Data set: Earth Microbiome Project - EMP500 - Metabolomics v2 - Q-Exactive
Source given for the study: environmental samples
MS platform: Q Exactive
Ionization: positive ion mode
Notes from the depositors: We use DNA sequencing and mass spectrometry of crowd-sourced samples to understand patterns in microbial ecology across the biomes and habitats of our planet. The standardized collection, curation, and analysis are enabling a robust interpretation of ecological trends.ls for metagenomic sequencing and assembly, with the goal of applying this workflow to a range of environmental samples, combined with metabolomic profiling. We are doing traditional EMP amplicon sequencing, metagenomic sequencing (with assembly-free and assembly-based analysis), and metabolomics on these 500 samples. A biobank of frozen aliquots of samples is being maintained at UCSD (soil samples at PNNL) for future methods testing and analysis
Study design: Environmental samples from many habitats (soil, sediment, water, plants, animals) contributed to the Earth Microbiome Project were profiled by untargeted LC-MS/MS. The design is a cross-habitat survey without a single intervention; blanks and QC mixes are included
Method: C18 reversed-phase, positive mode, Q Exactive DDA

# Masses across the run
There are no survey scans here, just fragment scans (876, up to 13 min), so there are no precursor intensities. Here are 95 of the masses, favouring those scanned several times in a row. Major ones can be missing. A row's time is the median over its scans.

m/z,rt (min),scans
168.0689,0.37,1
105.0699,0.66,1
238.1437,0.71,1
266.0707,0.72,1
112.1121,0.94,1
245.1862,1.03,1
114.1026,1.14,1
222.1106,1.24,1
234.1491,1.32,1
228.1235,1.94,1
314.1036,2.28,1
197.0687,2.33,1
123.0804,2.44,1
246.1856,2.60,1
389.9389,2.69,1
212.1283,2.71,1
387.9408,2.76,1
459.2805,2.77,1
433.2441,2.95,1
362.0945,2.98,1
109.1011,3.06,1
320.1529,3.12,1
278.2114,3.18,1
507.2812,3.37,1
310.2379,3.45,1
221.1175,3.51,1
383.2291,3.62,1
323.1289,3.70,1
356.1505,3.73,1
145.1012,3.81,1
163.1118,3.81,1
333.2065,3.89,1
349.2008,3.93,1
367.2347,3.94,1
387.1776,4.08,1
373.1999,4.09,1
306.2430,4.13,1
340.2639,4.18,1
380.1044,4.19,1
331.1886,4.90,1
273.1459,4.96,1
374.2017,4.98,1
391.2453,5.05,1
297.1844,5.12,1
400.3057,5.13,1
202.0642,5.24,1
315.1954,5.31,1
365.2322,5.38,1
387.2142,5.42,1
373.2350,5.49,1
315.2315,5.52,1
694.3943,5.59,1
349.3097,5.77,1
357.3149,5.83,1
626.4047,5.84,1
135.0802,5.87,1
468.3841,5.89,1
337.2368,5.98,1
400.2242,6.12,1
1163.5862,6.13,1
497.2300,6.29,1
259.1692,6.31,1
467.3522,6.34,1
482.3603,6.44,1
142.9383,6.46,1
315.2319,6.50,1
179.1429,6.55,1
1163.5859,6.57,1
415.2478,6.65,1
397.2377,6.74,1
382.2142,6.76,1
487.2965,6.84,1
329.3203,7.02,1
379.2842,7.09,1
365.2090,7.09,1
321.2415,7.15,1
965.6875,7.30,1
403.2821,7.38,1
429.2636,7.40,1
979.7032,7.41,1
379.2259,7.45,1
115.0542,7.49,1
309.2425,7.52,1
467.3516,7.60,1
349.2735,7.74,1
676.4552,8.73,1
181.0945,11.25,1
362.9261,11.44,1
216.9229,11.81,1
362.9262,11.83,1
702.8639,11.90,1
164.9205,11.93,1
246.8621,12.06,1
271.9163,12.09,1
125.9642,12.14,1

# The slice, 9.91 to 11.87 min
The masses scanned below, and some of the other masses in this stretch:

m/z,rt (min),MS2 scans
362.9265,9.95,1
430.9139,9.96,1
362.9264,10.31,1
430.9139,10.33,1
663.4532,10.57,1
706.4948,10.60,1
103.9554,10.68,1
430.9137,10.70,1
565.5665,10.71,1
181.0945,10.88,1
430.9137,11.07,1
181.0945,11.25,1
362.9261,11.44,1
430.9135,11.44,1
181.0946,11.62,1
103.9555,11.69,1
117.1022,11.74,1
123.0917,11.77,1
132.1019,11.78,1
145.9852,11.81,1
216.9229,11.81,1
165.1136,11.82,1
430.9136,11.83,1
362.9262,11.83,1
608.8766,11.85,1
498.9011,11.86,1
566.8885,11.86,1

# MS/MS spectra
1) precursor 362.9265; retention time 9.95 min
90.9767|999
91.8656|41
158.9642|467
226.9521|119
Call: Reads as salt cluster ion. (p = 0.94)

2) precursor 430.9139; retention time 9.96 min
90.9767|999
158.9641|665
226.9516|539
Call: Reads as salt cluster ion. (p = 0.84)

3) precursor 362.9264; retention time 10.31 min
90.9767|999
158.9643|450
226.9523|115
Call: Reads as salt cluster ion. (p = 0.94)

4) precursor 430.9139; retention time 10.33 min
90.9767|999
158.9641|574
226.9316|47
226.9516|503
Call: Reads as salt cluster ion. (p = 0.84)

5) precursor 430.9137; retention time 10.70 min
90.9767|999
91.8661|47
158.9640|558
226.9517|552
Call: Reads as salt cluster ion. (p = 0.84)

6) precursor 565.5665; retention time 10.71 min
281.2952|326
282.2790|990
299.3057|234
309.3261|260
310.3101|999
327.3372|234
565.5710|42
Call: Likely N-[2-(hexadecanoylamino)ethyl]octadecanamide, CCCCCCCCCCCCCCCCCC(=O)NCCNC(=O)CCCCCCCCCCCCCCC or a close isomer (C36H72N2O2, [M+H]+). (p = 0.73). Likely class: Fatty Acyls.
Peaks: 565.5710 precursor | 327.3372 C20H43N2O+ | 310.3101 C20H40NO+ | 309.3261 C20H41N2+ | 299.3057 C18H39N2O+ | 282.2790 C18H36NO+ | 281.2952 C18H37N2+

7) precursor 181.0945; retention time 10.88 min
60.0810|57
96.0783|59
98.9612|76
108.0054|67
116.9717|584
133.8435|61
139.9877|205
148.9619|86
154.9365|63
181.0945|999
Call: Tentative composition C7H14N2NaO2+.

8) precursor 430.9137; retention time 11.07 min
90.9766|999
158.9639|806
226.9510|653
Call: Reads as salt cluster ion. (p = 0.84)

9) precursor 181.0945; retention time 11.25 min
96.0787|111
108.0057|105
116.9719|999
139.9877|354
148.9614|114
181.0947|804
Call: Tentative composition C7H14N2NaO2+. Much of the strong signal is not assigned to this ion.

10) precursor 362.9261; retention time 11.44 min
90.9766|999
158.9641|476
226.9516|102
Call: Reads as salt cluster ion. (p = 0.94)

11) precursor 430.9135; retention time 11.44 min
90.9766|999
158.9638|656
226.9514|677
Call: Reads as salt cluster ion. (p = 0.84)

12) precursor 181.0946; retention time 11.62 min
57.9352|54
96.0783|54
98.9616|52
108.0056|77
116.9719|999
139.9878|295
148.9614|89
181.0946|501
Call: Tentative composition C7H14N2NaO2+. Much of the strong signal is not assigned to this ion.

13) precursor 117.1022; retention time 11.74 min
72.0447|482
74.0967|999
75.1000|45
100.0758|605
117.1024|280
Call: [M+H]+ of C5H12N2O, probably 1,1-diethylurea, CCN(CC)C(N)=O. (p = 0.75). Likely class: Organic carbonic acids and derivatives.
Peaks: 117.1024 precursor | 100.0758 C5H10NO+ loss of NH3 | 74.0967 C4H12N+ loss of HNCO | 72.0447 C3H6NO+ loss of C2H7N
Candidates for C5H12N2O [M+H]+, with the chance of each: 1,1-diethylurea, CCN(CC)C(N)=O: 75% | not listed: 25%

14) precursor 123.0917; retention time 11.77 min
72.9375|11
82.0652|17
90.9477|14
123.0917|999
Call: Ion formula C7H11N2+; adduct and structure open.

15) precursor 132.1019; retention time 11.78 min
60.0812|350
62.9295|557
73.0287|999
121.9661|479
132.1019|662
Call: Ion C6H14NO2+, likely [M]+ of C6H14NO2; structure open. (p = 0.80). Likely class: Organonitrogen compounds.
Peaks: 132.1019 precursor | 73.0287 C3H5O2+ loss of C3H9N | 60.0812 C3H10N+ loss of C3H4O2
Candidates, with the chance of each: 2-formyloxyethyl(trimethyl)azanium, C[N+](C)(C)CCOC=O as [M]+: 44% | Beta-alanine betaine, C[N+](C)(C)CCC(=O)[O-] as [M+H]+: 11% | not listed: 45%

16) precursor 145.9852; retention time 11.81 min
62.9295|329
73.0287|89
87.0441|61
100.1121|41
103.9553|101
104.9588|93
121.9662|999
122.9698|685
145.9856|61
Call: Reads as inorganic or metal-containing ion. (p = 0.80)

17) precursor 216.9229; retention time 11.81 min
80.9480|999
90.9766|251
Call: Probably not a sample metabolite as such: salt cluster ion, C2H2O4ClNa4+. A better scan would help confirm this. (p = 0.95)

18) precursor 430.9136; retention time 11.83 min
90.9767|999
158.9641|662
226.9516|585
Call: Reads as salt cluster ion. (p = 0.84)

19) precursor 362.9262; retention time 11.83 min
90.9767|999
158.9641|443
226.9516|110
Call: Reads as salt cluster ion. (p = 0.94)

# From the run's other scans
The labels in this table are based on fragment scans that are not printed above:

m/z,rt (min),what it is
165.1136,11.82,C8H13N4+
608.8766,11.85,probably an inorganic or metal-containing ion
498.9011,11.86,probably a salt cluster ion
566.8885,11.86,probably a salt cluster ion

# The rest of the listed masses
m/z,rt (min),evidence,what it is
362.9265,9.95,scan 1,probably a salt cluster ion
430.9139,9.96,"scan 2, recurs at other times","probably a salt cluster ion (perhaps background, or a peak's tail)"
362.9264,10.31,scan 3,probably a salt cluster ion
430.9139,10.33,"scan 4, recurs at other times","probably a salt cluster ion (perhaps background, or a peak's tail)"
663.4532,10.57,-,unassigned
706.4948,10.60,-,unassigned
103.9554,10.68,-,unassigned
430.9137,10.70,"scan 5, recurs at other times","probably a salt cluster ion (perhaps background, or a peak's tail)"
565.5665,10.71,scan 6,"likely N-[2-(hexadecanoylamino)ethyl]octadecanamide or an isomer, C36H72N2O2 [M+H]+, usually a lab contaminant"
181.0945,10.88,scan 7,tentatively C7H14N2NaO2+
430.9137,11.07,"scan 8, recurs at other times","probably a salt cluster ion (perhaps background, or a peak's tail)"
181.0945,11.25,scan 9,tentatively C7H14N2NaO2+ (the spectrum may be mixed)
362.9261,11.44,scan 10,probably a salt cluster ion
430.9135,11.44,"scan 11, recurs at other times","probably a salt cluster ion (perhaps background, or a peak's tail)"
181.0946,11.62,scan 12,tentatively C7H14N2NaO2+ (the spectrum may be mixed)
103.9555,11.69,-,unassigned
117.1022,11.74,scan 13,"likely 1,1-diethylurea, C5H12N2O [M+H]+, usually a lab contaminant"
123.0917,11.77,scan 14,probably C7H11N2+
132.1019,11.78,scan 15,probably C6H14NO2 [M]+
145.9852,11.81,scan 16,probably an inorganic or metal-containing ion
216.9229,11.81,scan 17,probably a salt cluster ion
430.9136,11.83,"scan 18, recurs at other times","probably a salt cluster ion (perhaps background, or a peak's tail)"
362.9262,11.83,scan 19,probably a salt cluster ion